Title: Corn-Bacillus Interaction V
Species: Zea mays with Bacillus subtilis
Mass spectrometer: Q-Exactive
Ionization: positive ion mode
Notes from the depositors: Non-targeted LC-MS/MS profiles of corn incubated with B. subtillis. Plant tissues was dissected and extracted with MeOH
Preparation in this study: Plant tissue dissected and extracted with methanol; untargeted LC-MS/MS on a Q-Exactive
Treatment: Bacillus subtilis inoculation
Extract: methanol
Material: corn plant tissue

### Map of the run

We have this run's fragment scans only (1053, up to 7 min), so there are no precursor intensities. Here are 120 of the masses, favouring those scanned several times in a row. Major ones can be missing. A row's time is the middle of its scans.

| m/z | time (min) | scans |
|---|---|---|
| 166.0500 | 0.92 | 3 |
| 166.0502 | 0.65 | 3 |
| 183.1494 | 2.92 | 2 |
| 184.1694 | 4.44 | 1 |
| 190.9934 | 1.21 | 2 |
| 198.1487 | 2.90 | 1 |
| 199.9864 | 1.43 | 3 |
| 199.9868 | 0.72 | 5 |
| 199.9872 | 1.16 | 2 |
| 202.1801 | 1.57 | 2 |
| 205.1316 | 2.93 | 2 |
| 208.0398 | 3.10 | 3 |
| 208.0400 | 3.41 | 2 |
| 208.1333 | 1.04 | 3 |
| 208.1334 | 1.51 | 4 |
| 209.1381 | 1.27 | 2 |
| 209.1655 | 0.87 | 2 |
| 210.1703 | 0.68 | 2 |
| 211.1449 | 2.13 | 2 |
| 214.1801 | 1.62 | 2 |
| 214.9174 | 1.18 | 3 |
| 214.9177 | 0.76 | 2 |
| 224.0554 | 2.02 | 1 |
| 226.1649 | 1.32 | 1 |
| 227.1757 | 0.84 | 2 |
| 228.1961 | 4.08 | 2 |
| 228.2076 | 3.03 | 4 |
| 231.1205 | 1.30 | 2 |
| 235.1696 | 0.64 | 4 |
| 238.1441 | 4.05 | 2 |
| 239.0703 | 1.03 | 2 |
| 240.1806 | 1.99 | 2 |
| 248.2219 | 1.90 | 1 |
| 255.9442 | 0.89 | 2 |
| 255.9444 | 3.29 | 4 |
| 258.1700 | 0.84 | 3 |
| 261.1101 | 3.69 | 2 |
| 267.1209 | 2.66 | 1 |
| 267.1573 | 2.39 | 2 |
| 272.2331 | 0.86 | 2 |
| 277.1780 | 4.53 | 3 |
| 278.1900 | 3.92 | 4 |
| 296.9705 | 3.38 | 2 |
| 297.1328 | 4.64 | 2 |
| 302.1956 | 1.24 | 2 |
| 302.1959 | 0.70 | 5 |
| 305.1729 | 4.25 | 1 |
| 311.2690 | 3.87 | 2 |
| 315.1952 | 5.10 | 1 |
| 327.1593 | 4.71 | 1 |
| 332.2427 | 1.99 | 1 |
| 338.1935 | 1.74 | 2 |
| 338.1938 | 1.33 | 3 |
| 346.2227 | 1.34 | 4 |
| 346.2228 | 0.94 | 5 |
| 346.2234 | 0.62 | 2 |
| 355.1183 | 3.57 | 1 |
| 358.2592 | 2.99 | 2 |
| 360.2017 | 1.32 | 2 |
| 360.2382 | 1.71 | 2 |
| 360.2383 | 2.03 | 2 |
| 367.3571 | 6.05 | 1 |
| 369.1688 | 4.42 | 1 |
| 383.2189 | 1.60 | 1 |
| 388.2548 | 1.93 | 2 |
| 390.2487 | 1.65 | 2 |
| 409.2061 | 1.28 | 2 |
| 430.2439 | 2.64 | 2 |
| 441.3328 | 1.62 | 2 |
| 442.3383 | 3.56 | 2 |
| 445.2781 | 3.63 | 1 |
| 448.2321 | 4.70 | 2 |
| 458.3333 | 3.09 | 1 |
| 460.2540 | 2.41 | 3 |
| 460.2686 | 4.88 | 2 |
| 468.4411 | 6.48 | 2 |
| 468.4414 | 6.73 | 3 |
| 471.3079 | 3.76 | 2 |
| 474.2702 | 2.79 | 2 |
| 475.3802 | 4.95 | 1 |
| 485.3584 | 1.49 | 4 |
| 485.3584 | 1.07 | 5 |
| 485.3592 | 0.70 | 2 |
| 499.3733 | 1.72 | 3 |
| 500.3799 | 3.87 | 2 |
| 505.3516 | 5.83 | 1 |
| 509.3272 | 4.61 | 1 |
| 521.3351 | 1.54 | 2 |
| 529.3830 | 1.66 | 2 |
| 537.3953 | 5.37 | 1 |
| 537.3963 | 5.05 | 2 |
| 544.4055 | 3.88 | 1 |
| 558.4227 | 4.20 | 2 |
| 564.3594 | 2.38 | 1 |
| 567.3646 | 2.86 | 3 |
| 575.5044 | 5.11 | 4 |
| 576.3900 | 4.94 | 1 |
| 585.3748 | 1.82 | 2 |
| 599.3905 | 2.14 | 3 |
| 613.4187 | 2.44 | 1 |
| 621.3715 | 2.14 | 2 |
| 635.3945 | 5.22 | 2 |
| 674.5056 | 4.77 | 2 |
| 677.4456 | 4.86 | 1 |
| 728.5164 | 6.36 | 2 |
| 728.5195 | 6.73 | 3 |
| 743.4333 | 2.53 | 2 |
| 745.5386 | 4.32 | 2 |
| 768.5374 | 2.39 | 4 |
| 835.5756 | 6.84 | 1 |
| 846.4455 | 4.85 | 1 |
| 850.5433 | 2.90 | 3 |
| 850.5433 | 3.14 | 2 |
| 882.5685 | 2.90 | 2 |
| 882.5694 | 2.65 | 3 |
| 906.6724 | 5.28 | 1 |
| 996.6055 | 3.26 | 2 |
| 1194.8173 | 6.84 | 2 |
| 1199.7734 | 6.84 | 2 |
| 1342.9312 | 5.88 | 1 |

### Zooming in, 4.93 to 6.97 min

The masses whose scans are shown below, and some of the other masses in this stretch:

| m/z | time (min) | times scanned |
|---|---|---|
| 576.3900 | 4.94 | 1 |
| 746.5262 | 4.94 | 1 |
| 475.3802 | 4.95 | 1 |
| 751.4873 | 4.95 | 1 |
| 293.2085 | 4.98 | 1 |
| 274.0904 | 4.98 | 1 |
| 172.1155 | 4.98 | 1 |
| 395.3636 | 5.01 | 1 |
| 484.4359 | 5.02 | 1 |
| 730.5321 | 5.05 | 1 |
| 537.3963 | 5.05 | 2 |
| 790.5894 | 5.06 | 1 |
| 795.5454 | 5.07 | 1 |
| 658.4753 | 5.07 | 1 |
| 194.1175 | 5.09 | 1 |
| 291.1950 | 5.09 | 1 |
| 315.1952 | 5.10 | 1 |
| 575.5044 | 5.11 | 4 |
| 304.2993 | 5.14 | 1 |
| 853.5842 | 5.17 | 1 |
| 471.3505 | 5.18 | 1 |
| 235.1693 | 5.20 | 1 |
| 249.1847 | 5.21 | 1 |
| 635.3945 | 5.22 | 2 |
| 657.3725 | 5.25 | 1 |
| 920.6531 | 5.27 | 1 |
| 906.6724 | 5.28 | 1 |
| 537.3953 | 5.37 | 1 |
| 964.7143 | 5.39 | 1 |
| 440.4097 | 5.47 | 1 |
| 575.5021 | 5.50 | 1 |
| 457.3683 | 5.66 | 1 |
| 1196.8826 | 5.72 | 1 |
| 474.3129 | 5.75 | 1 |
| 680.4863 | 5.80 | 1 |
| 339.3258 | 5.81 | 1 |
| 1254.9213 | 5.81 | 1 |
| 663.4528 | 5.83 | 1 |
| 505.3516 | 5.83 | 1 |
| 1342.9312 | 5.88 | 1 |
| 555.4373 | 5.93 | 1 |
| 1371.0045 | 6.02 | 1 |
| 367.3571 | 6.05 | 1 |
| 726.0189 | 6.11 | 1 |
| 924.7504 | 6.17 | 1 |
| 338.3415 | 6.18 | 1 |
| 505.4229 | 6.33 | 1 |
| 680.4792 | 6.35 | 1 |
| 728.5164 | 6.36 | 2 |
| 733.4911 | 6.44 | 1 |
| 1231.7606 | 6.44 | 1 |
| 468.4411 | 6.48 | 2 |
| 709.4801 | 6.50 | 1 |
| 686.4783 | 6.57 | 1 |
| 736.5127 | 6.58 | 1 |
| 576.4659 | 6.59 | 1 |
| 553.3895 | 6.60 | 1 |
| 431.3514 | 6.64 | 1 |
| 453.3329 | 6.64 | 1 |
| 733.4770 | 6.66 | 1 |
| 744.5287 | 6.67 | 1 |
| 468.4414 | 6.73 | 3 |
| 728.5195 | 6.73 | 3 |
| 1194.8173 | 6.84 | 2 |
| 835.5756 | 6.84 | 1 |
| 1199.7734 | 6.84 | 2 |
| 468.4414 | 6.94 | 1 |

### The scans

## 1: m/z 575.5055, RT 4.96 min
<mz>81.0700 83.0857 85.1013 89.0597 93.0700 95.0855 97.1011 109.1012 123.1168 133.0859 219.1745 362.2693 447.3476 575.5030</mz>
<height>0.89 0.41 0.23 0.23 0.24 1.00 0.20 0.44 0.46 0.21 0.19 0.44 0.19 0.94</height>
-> C37H67O4+; most likely C37H68O5 as [M+H-H2O]+. No structure assigned. Estimated probability 0.89.
Annotated peaks:
  575.5030 = precursor
  447.3476 = C28H47O4+ (loss of C9H20)
  219.1745 = C15H23O+
  109.1012 = C8H13+
  97.1011 = C7H13+
  95.0855 = C7H11+
  93.0700 = C7H9+
  85.1013 = C6H13+
  83.0857 = C6H11+
  81.0700 = C6H9+

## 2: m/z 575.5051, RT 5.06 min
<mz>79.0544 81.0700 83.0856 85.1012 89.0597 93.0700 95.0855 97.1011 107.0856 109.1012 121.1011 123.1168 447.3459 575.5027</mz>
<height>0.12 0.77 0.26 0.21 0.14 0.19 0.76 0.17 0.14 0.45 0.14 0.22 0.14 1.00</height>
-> Best ion formula, uncertain: C37H67O4+. This scan alone may not settle the call. Estimated probability 0.79.
Annotated peaks:
  575.5027 = precursor
  447.3459 = C28H47O4+ (loss of C9H20)
  121.1011 = C9H13+
  109.1012 = C8H13+
  107.0856 = C8H11+
  97.1011 = C7H13+
  95.0855 = C7H11+
  93.0700 = C7H9+
  85.1012 = C6H13+
  83.0856 = C6H11+
  81.0700 = C6H9+
  79.0544 = C6H7+

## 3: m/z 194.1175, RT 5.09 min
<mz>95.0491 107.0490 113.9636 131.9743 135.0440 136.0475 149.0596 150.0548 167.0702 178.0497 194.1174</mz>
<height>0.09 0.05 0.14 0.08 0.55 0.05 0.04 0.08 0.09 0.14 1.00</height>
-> C11H16NO2+; most likely C11H15NO2 as [M+H]+. No structure assigned. Estimated probability 0.73.
Annotated peaks:
  194.1174 = precursor
  150.0548 = C8H8NO2+ (loss of C3H8)
  149.0596 = C9H9O2+ (loss of C2H7N)
  135.0440 = C8H7O2+ (loss of C3H9N)
  107.0490 = C7H7O+ (loss of C4H9NO)
  95.0491 = C6H7O+ (loss of C5H9NO)

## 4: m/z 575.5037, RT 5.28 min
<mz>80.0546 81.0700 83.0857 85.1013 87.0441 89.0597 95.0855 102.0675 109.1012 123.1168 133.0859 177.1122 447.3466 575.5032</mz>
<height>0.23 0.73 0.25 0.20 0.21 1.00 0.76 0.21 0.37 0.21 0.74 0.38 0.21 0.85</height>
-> Best ion formula, uncertain: C37H67O4+. This spectrum alone may not be enough to confirm it. Estimated probability 0.64.
Annotated peaks:
  575.5032 = precursor
  447.3466 = C28H47O4+ (loss of C9H20)
  109.1012 = C8H13+
  95.0855 = C7H11+
  87.0441 = C4H7O2+
  85.1013 = C6H13+
  83.0857 = C6H11+
  81.0700 = C6H9+

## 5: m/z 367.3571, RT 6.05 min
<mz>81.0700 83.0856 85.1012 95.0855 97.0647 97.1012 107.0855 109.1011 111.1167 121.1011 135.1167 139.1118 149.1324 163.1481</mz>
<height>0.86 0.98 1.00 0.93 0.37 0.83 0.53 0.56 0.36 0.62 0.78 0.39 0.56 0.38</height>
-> Ion formula C24H47O2+; adduct and structure open. Estimated probability 0.99. Class: Fatty Acyls.
Annotated peaks:
  163.1481 = C12H19+
  149.1324 = C11H17+
  139.1118 = C9H15O+
  135.1167 = C10H15+
  121.1011 = C9H13+
  111.1167 = C8H15+
  109.1011 = C8H13+
  107.0855 = C8H11+
  97.1012 = C7H13+
  97.0647 = C6H9O+
  95.0855 = C7H11+
  85.1012 = C6H13+
  83.0856 = C6H11+
  81.0700 = C6H9+

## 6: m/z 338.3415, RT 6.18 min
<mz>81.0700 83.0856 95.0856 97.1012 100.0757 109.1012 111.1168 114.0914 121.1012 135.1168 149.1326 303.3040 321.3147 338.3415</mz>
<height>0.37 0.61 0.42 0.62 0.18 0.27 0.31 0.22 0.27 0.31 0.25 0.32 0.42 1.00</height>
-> C22H44NO+; most likely C22H43NO as [M+H]+. No structure assigned. Estimated probability 0.98.
Annotated peaks:
  338.3415 = precursor
  321.3147 = C22H41O+ (loss of NH3)
  303.3040 = C22H39+ (loss of H2O + NH3)
  149.1326 = C11H17+
  135.1168 = C10H15+
  121.1012 = C9H13+
  114.0914 = C6H12NO+
  111.1168 = C8H15+
  109.1012 = C8H13+
  100.0757 = C5H10NO+
  97.1012 = C7H13+
  95.0856 = C7H11+
  83.0856 = C6H11+
  81.0700 = C6H9+

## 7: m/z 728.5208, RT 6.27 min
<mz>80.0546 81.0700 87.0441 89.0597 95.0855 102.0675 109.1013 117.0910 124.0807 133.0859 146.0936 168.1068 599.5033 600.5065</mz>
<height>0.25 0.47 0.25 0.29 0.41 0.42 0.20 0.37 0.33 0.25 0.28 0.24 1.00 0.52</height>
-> Best ion formula, uncertain: C40H75NO8P+. Estimated probability 0.79.
Candidates for C40H71O8P [M+NH4]+, with the chance of each:
  CCCCCC=CCC=CCCCCCCCC(=O)OCC(COP(=O)(O)OC)OC(=O)CCCCCCCC=CCC=CCCCCC (0.13)
  something else (0.87)
Annotated peaks:
  599.5033 = C39H67O4+
  117.0910 = C6H13O2+
  109.1013 = C8H13+
  95.0855 = C7H11+
  87.0441 = C4H7O2+
  81.0700 = C6H9+

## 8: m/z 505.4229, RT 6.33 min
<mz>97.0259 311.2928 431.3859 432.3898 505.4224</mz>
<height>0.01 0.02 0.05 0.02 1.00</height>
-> C30H58NaO4+; most likely C30H58O4 as [M+Na]+. No structure assigned. Another ion of the same compound would help confirm this. Estimated probability 0.74.
Annotated peaks:
  505.4224 = precursor
  431.3859 = C27H52NaO2+ (loss of C3H6O2)
  97.0259 = C3H6NaO2+

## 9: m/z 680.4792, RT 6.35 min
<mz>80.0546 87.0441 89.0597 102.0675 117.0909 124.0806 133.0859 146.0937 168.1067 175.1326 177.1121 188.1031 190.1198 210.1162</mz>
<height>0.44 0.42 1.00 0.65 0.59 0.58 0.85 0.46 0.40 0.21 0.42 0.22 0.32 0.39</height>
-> Best ion formula, uncertain: C42H67NO4P+. Another ion of the same compound would help confirm this.

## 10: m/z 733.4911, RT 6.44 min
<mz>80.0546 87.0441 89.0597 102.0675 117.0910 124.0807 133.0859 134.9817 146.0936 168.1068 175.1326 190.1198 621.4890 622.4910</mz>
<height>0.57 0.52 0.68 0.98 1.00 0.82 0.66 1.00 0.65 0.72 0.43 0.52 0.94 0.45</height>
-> Small ions: 133.0859 C6H13O3+, 117.0910 C6H13O2+, 89.0597 C4H9O2+, 87.0441 C4H7O2+. Often a marker: 133.0859 (polyethylene glycol unit), 89.0597 (polyethylene glycol unit); isomers are possible.

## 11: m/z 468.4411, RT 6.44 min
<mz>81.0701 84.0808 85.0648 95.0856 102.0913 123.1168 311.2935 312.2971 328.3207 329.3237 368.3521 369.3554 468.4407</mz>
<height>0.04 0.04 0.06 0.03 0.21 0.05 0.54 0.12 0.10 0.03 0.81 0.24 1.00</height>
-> [M+H]+ of C29H57NO3; a weak lead is CCCCCCCCCCCCCCCCCC(=O)OCCN1C(C)(C)CC(O)CC1(C)C or something close to it. Estimated probability 0.62.
Annotated peaks:
  468.4407 = precursor
  368.3521 = C23H46NO2+ (loss of C6H12O)
  328.3207 = C20H42NO2+ (loss of C9H16O)
  311.2935 = C20H39O2+ (loss of C9H19NO)
  102.0913 = C5H12NO+
  85.0648 = C5H9O+
  84.0808 = C5H10N+
  81.0701 = C6H9+

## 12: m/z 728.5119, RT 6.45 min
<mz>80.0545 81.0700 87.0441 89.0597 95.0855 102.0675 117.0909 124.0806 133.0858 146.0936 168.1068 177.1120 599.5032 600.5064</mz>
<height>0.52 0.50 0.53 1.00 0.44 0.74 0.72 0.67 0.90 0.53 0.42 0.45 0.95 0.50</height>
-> Small ions: 133.0858 C6H13O3+, 117.0909 C6H13O2+, 95.0855 C7H11+, 89.0597 C4H9O2+, 87.0441 C4H7O2+, 81.0700 C6H9+. Often a marker: 133.0858 (polyethylene glycol unit), 89.0597 (polyethylene glycol unit); isomers are possible.

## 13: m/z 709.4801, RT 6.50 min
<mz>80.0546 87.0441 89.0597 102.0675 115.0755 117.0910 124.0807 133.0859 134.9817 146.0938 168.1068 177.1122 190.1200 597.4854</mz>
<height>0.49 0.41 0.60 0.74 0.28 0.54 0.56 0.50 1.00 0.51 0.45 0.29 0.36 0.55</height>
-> C38H71NaO8P+; most likely C38H71O8P as [M+Na]+. No structure assigned. This scan alone may not settle the call. Estimated probability 0.87.
Candidates for C38H71O8P [M+Na]+, with the chance of each:
  CCCCCC=CCC=CCCCCCCCC(=O)OC(COC(=O)CCCCCCCCCCCCCCC)COP(=O)(O)OC (0.15)
  CCCCCCC=CCC=CCCCCCCCC(=O)OC(COC(=O)CCCCCCCCCCCCCC)COP(=O)(O)OC (0.03)
  CCCCC=CCC=CCCCCCCCC(=O)OC(COC(=O)CCCCCCCCCCCCCCCC)COP(=O)(O)OC (0.03)
  something else (0.79)
Annotated peaks:
  134.9817 = CH5NaO4P+
  117.0910 = C6H13O2+
  115.0755 = C6H11O2+
  87.0441 = C4H7O2+

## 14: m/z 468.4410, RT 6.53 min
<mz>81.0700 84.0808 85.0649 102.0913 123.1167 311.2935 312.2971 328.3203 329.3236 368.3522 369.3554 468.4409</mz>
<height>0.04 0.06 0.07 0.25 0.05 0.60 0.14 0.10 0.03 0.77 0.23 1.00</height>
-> [M+H]+ of C29H57NO3; a weak lead is CCCCCCCCCCCCCCCCCC(=O)OCCN1C(C)(C)CC(O)CC1(C)C or something close to it. Estimated probability 0.62. Class: Fatty Acyls.
Annotated peaks:
  468.4409 = precursor
  368.3522 = C23H46NO2+ (loss of C6H12O)
  328.3203 = C20H42NO2+ (loss of C9H16O)
  311.2935 = C20H39O2+ (loss of C9H19NO)
  102.0913 = C5H12NO+
  85.0649 = C5H9O+
  84.0808 = C5H10N+
  81.0700 = C6H9+

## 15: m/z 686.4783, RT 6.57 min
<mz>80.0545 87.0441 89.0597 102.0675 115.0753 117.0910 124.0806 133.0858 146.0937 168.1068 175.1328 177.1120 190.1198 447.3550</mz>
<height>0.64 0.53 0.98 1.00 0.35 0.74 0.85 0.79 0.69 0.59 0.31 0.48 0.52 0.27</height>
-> Small ions: 133.0858 C6H13O3+, 117.0910 C6H13O2+, 115.0753 C6H11O2+, 89.0597 C4H9O2+, 87.0441 C4H7O2+. Often a marker: 133.0858 (polyethylene glycol unit), 89.0597 (polyethylene glycol unit); isomers are possible.

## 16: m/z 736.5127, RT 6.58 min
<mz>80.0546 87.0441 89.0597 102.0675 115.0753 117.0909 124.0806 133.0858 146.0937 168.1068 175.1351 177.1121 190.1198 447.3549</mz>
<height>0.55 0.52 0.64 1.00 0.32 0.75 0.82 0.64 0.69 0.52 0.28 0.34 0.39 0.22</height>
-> Small ions: 133.0858 C6H13O3+, 117.0909 C6H13O2+, 115.0753 C6H11O2+, 89.0597 C4H9O2+, 87.0441 C4H7O2+. Often a marker: 133.0858 (polyethylene glycol unit), 89.0597 (polyethylene glycol unit); isomers are possible.

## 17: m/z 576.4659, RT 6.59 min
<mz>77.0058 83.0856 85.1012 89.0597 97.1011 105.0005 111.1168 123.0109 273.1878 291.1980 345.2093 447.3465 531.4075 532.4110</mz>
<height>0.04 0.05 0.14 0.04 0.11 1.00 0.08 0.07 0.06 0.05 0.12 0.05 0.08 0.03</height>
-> C32H66NO5S+; most likely C32H62O5S as [M+NH4]+. No structure assigned. Estimated probability 0.81.
Candidates for C32H62O5S [M+NH4]+, with the chance of each:
  CCCCCCCCCCCCCCOC(=O)CCS(=O)CCC(=O)OCCCCCCCCCCCC (in silico) (0.19)
  something else (0.81)
Annotated peaks:
  531.4075 = C30H59O5S+ (loss of C2H7N)
  273.1878 = C15H29O2S+
  123.0109 = C3H7O3S+
  111.1168 = C8H15+
  105.0005 = C3H5O2S+
  97.1011 = C7H13+
  85.1012 = C6H13+
  83.0856 = C6H11+

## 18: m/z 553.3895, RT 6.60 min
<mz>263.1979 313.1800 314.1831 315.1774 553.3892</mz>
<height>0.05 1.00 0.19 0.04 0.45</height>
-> C30H58NaO5S+; most likely C30H58O5S as [M+Na]+. No structure assigned. Estimated probability 0.71.
Candidates for C30H58O5S [M+Na]+, with the chance of each:
  Didodecyl 3,3'-sulphinylbispropionate, CCCCCCCCCCCCOC(=O)CC[S+]([O-])CCC(=O)OCCCCCCCCCCCC (0.37)
  something else (0.63)
Annotated peaks:
  553.3892 = precursor
  313.1800 = C15H30NaO3S+
  263.1979 = C15H28NaO2+

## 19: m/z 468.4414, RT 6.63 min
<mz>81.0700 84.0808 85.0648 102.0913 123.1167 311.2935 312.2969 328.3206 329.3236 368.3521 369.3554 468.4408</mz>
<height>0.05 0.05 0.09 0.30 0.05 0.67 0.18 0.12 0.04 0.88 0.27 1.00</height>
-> [M+H]+ of C29H57NO3; a weak lead is CCCCCCCCCCCCCCCCCC(=O)OCCN1C(C)(C)CC(O)CC1(C)C or something close to it. Estimated probability 0.62. Class: Fatty Acyls.
Annotated peaks:
  468.4408 = precursor
  368.3521 = C23H46NO2+ (loss of C6H12O)
  328.3206 = C20H42NO2+ (loss of C9H16O)
  311.2935 = C20H39O2+ (loss of C9H19NO)
  102.0913 = C5H12NO+
  85.0648 = C5H9O+
  84.0808 = C5H10N+
  81.0700 = C6H9+

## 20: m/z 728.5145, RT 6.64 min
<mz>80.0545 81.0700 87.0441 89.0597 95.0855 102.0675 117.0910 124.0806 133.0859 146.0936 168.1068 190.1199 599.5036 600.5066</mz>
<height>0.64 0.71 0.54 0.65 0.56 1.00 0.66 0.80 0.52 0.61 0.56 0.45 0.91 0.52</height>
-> Best ion formula, uncertain: C40H73NO8P+. What was isolated is the M+2 isotope of that ion. Estimated probability 0.56.

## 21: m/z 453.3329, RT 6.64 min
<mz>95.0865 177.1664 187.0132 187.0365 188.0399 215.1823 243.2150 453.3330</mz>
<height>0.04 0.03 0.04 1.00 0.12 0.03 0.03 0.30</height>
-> Best ion formula, uncertain: C28H46NaO3+. Another ion of the same compound would help confirm this. Estimated probability 0.59.
Annotated peaks:
  453.3330 = precursor
  187.0365 = C9H8NaO3+

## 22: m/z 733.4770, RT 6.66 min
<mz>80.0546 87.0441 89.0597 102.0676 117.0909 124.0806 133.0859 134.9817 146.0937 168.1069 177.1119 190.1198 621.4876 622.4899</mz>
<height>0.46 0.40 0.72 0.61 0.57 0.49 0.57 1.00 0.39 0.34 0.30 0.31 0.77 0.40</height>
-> [M+Na]+ of C40H71O8P; a weak lead is CCCCCC=CCC=CCCCCCCCC(=O)OCC(COP(=O)(O)OC)OC(=O)CCCCCCCC=CCC=CCCCCC or something close to it. This scan alone may not settle the call. Estimated probability 0.57.
Annotated peaks:
  134.9817 = CH5NaO4P+
  117.0909 = C6H13O2+
  87.0441 = C4H7O2+

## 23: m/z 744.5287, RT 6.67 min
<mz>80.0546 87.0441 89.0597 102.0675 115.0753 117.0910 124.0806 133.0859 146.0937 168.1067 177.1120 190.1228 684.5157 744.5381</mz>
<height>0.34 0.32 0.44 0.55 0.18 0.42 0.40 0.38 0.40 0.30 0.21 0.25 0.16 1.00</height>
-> Small ions: 133.0859 C6H13O3+, 117.0910 C6H13O2+, 115.0753 C6H11O2+, 89.0597 C4H9O2+, 87.0441 C4H7O2+. Often a marker: 133.0859 (polyethylene glycol unit), 89.0597 (polyethylene glycol unit); isomers are possible.

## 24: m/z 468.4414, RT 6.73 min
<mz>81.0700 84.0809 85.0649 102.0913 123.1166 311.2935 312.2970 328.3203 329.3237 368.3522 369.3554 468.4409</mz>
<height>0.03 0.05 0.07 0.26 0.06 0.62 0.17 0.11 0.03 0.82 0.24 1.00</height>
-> [M+H]+ of C29H57NO3; a weak lead is CCCCCCCCCCCCCCCCCC(=O)OCCN1C(C)(C)CC(O)CC1(C)C or something close to it. Estimated probability 0.62.
Annotated peaks:
  468.4409 = precursor
  368.3522 = C23H46NO2+ (loss of C6H12O)
  328.3203 = C20H42NO2+ (loss of C9H16O)
  311.2935 = C20H39O2+ (loss of C9H19NO)
  102.0913 = C5H12NO+
  85.0649 = C5H9O+
  84.0809 = C5H10N+

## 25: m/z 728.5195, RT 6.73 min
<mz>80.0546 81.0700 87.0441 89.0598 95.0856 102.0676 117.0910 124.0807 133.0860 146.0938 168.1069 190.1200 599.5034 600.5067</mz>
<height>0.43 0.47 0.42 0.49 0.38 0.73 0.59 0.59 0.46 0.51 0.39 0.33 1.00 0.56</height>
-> Comes out with scan 22, and the two masses fit one molecule, C40H71O8P, as [M+Na]+ there and [M+NH4]+ here. So this ion is probably C40H75NO8P+.
Candidates for C40H71O8P [M+NH4]+, with the chance of each:
  CCCCCC=CCC=CCCCCCCCC(=O)OCC(COP(=O)(O)OC)OC(=O)CCCCCCCC=CCC=CCCCCC (0.07)
  something else (0.93)
Annotated peaks:
  599.5034 = C39H67O4+
  117.0910 = C6H13O2+
  95.0856 = C7H11+
  87.0441 = C4H7O2+
  81.0700 = C6H9+

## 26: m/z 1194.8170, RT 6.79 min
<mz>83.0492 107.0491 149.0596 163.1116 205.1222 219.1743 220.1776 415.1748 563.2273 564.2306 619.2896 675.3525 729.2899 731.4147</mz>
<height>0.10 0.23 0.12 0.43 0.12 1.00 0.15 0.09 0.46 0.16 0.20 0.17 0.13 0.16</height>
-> [M+NH4]+ of C73H108O12, probably Antioxidant 1010, CC(C)(C)c1cc(CCC(=O)OCC(COC(=O)CCc2cc(C(C)(C)C)c(O)c(C(C)(C)C)c2)(COC(=O)CCc2cc(C(C)(C)C)c(O)c(C(C)(C)C)c2)COC(=O)CCc2cc(C(C)(C)C)c(O)c(C(C)(C)C)c2)cc(C(C)(C)C)c1O. Estimated probability 0.84.
Candidates for C73H108O12 [M+NH4]+, with the chance of each:
  Antioxidant 1010, CC(C)(C)c1cc(CCC(=O)OCC(COC(=O)CCc2cc(C(C)(C)C)c(O)c(C(C)(C)C)c2)(COC(=O)CCc2cc(C(C)(C)C)c(O)c(C(C)(C)C)c2)COC(=O)CCc2cc(C(C)(C)C)c(O)c(C(C)(C)C)c2)cc(C(C)(C)C)c1O (0.84)
  something else (0.16)
Annotated peaks:
  731.4147 = C44H59O9+
  729.2899 = C41H45O12+
  675.3525 = C40H51O9+
  415.1748 = C23H27O7+
  219.1743 = C15H23O+
  205.1222 = C13H17O2+
  163.1116 = C11H15O+
  149.0596 = C9H9O2+
  107.0491 = C7H7O+ hydroxybenzyl
  83.0492 = C5H7O+

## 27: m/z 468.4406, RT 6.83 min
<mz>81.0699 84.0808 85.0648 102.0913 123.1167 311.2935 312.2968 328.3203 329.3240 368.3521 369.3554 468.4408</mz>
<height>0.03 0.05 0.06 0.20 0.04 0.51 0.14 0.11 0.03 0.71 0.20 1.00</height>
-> [M+H]+ of C29H57NO3; a weak lead is CCCCCCCCCCCCCCCCCC(=O)OCCN1C(C)(C)CC(O)CC1(C)C or something close to it. Estimated probability 0.62.
Annotated peaks:
  468.4408 = precursor
  368.3521 = C23H46NO2+ (loss of C6H12O)
  328.3203 = C20H42NO2+ (loss of C9H16O)
  311.2935 = C20H39O2+ (loss of C9H19NO)
  102.0913 = C5H12NO+
  85.0648 = C5H9O+
  84.0808 = C5H10N+
  81.0699 = C6H9+

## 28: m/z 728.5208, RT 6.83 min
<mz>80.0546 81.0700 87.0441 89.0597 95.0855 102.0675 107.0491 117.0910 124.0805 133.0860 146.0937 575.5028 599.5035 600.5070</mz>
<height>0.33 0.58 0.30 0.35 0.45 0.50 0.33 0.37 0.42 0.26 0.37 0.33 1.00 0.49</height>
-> Appears at about the same time as scan 22, and the two masses fit one molecule, C40H71O8P, as [M+Na]+ there and [M+NH4]+ here. The ion is then C40H75NO8P+.
Candidates for C40H71O8P [M+NH4]+, with the chance of each:
  CCCCCC=CCC=CCCCCCCCC(=O)OCC(COP(=O)(O)OC)OC(=O)CCCCCCCC=CCC=CCCCCC (0.08)
  something else (0.92)
Annotated peaks:
  599.5035 = C39H67O4+
  575.5028 = C37H67O4+ (loss of C3H8NO4P)
  117.0910 = C6H13O2+
  107.0491 = C7H7O+
  95.0855 = C7H11+
  87.0441 = C4H7O2+
  81.0700 = C6H9+

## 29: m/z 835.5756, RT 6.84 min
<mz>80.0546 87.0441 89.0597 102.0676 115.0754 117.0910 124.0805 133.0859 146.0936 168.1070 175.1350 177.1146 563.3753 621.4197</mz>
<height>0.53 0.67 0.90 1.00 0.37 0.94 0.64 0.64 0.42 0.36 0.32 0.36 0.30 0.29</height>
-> Small ions: 133.0859 C6H13O3+, 117.0910 C6H13O2+, 115.0754 C6H11O2+, 89.0597 C4H9O2+, 87.0441 C4H7O2+. Often a marker: 133.0859 (polyethylene glycol unit), 89.0597 (polyethylene glycol unit); isomers are possible.

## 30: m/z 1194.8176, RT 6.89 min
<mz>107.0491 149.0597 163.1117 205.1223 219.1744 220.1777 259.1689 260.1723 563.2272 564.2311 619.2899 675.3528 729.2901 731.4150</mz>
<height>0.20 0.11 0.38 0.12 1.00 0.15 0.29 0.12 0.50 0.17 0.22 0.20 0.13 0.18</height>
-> [M+NH4]+ of C73H108O12, probably Antioxidant 1010, CC(C)(C)c1cc(CCC(=O)OCC(COC(=O)CCc2cc(C(C)(C)C)c(O)c(C(C)(C)C)c2)(COC(=O)CCc2cc(C(C)(C)C)c(O)c(C(C)(C)C)c2)COC(=O)CCc2cc(C(C)(C)C)c(O)c(C(C)(C)C)c2)cc(C(C)(C)C)c1O. Estimated probability 0.83.
Candidates for C73H108O12 [M+NH4]+, with the chance of each:
  Antioxidant 1010, CC(C)(C)c1cc(CCC(=O)OCC(COC(=O)CCc2cc(C(C)(C)C)c(O)c(C(C)(C)C)c2)(COC(=O)CCc2cc(C(C)(C)C)c(O)c(C(C)(C)C)c2)COC(=O)CCc2cc(C(C)(C)C)c(O)c(C(C)(C)C)c2)cc(C(C)(C)C)c1O (0.83)
  something else (0.17)
Annotated peaks:
  731.4150 = C44H59O9+
  729.2901 = C41H45O12+
  675.3528 = C40H51O9+
  259.1689 = C17H23O2+
  219.1744 = C15H23O+
  205.1223 = C13H17O2+
  163.1117 = C11H15O+
  149.0597 = C9H9O2+
  107.0491 = C7H7O+ hydroxybenzyl

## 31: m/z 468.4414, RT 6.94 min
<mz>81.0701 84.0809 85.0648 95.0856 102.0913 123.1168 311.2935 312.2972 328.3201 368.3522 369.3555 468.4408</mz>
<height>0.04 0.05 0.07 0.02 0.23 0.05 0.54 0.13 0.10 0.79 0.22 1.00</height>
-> [M+H]+ of C29H57NO3; a weak lead is CCCCCCCCCCCCCCCCCC(=O)OCCN1C(C)(C)CC(O)CC1(C)C or something close to it. Estimated probability 0.62.
Annotated peaks:
  468.4408 = precursor
  368.3522 = C23H46NO2+ (loss of C6H12O)
  328.3201 = C20H42NO2+ (loss of C9H16O)
  311.2935 = C20H39O2+ (loss of C9H19NO)
  102.0913 = C5H12NO+
  85.0648 = C5H9O+
  84.0809 = C5H10N+
  81.0701 = C6H9+

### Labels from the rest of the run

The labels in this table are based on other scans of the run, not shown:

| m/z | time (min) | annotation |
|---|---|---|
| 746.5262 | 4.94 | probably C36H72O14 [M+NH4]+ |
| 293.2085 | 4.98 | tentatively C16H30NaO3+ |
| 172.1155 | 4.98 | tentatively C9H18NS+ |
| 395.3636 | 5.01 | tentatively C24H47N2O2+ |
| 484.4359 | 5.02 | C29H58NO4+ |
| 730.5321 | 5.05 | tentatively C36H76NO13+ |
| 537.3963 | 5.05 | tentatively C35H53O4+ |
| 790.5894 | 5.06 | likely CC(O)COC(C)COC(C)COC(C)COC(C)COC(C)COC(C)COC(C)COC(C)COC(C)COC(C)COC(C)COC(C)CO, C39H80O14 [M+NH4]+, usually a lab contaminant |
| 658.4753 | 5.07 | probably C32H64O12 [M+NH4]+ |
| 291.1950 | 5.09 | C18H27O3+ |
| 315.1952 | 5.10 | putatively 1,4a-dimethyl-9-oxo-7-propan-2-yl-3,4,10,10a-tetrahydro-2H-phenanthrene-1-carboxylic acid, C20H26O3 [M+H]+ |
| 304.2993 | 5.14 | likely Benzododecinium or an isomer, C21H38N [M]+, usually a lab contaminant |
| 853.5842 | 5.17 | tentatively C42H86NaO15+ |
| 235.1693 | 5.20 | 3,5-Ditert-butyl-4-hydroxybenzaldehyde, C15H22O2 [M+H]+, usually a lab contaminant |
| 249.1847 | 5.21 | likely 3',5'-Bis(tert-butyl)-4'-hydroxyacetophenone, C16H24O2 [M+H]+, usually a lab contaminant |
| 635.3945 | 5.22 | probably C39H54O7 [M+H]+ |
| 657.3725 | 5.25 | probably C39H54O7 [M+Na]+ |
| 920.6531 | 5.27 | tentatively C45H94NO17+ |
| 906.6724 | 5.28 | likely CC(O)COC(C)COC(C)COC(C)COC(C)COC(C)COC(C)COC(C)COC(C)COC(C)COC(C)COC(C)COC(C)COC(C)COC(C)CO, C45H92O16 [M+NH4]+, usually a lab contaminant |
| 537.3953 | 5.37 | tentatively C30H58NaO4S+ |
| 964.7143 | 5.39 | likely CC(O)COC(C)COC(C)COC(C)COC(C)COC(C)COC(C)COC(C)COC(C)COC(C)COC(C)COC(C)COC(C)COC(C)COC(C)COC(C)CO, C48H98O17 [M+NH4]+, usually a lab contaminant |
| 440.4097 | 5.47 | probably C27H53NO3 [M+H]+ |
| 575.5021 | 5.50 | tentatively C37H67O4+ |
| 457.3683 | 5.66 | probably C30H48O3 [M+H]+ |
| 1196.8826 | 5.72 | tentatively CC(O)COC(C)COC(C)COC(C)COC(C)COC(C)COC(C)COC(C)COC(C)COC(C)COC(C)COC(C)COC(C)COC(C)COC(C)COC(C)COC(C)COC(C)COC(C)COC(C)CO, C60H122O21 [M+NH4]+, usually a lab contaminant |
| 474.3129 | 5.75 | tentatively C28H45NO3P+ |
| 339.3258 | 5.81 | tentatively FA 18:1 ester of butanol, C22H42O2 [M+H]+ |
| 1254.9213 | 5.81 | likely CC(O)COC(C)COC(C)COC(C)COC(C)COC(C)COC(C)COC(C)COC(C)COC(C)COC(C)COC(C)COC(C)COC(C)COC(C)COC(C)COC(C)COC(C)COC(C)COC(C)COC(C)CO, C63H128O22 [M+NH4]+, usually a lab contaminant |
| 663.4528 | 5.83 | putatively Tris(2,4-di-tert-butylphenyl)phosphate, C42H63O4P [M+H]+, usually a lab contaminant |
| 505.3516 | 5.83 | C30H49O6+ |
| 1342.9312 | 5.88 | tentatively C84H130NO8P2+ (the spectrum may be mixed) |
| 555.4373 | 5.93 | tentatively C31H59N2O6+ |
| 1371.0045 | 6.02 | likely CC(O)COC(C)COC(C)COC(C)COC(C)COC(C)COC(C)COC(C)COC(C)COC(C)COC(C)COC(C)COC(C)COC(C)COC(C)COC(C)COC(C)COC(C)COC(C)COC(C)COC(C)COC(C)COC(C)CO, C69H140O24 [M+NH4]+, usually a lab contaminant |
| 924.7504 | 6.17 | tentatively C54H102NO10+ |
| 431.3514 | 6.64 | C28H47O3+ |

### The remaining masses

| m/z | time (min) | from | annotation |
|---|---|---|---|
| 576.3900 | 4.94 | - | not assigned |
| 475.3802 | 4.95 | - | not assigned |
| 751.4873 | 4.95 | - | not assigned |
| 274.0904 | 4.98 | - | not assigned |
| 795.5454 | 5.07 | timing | probably [M+Na]+ of the molecule that gives 790.5894 (C39H80O14), usually a lab contaminant |
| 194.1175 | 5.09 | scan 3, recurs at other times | probably C11H15NO2 [M+H]+ (perhaps background, or a peak's tail) |
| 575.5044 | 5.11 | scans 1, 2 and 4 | probably C37H68O5 [M+H-H2O]+ |
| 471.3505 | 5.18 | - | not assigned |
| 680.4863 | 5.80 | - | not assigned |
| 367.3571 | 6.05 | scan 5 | C24H47O2+ |
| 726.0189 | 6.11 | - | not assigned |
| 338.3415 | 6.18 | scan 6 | probably C22H43NO [M+H]+ |
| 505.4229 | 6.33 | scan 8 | probably C30H58O4 [M+Na]+ |
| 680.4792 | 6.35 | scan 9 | tentatively C42H67NO4P+ |
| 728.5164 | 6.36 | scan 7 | tentatively C40H75NO8P+ |
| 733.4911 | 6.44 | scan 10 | not assigned |
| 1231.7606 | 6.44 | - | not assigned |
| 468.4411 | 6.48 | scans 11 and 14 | tentatively CCCCCCCCCCCCCCCCCC(=O)OCCN1C(C)(C)CC(O)CC1(C)C or an isomer, C29H57NO3 [M+H]+, usually a lab contaminant |
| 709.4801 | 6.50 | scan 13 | probably C38H71O8P [M+Na]+ |
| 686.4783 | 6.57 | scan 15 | not assigned |
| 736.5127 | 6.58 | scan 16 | not assigned |
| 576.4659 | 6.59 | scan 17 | probably C32H62O5S [M+NH4]+ |
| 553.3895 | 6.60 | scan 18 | probably C30H58O5S [M+Na]+ |
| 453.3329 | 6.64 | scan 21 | tentatively C28H46NaO3+ |
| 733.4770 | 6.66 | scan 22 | tentatively CCCCCC=CCC=CCCCCCCCC(=O)OCC(COP(=O)(O)OC)OC(=O)CCCCCCCC=CCC=CCCCCC or an isomer, C40H71O8P [M+Na]+ |
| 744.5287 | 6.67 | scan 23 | not assigned |
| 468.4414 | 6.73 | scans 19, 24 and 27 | tentatively CCCCCCCCCCCCCCCCCC(=O)OCCN1C(C)(C)CC(O)CC1(C)C or an isomer, C29H57NO3 [M+H]+, usually a lab contaminant |
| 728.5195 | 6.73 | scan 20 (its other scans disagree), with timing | probably [M+NH4]+ of the molecule that gives 733.4770 (C40H71O8P) |
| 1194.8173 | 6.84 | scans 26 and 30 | likely Antioxidant 1010, C73H108O12 [M+NH4]+, usually a lab contaminant |
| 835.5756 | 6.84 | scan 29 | not assigned |
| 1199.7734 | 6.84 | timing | probably [M+Na]+ of the molecule that gives 1194.8173 (likely Antioxidant 1010), usually a lab contaminant |
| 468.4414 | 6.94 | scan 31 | tentatively CCCCCCCCCCCCCCCCCC(=O)OCCN1C(C)(C)CC(O)CC1(C)C or an isomer, C29H57NO3 [M+H]+, usually a lab contaminant |

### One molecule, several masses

- At 5.06 min, 2 masses probably come from one molecule, likely CC(O)COC(C)COC(C)COC(C)COC(C)COC(C)COC(C)COC(C)COC(C)COC(C)COC(C)COC(C)COC(C)CO (C39H80O14), usually a lab contaminant: 790.5894 [M+NH4]+ and 795.5454 [M+Na]+.
- At 6.66 min, 2 masses probably come from one molecule, tentatively CCCCCC=CCC=CCCCCCCCC(=O)OCC(COP(=O)(O)OC)OC(=O)CCCCCCCC=CCC=CCCCCC or an isomer (C40H71O8P): 733.4770 [M+Na]+ and 728.5195 [M+NH4]+.
- At 6.84 min, 2 masses probably come from one molecule, likely Antioxidant 1010 (C73H108O12), usually a lab contaminant: 1194.8173 [M+NH4]+ and 1199.7734 [M+Na]+.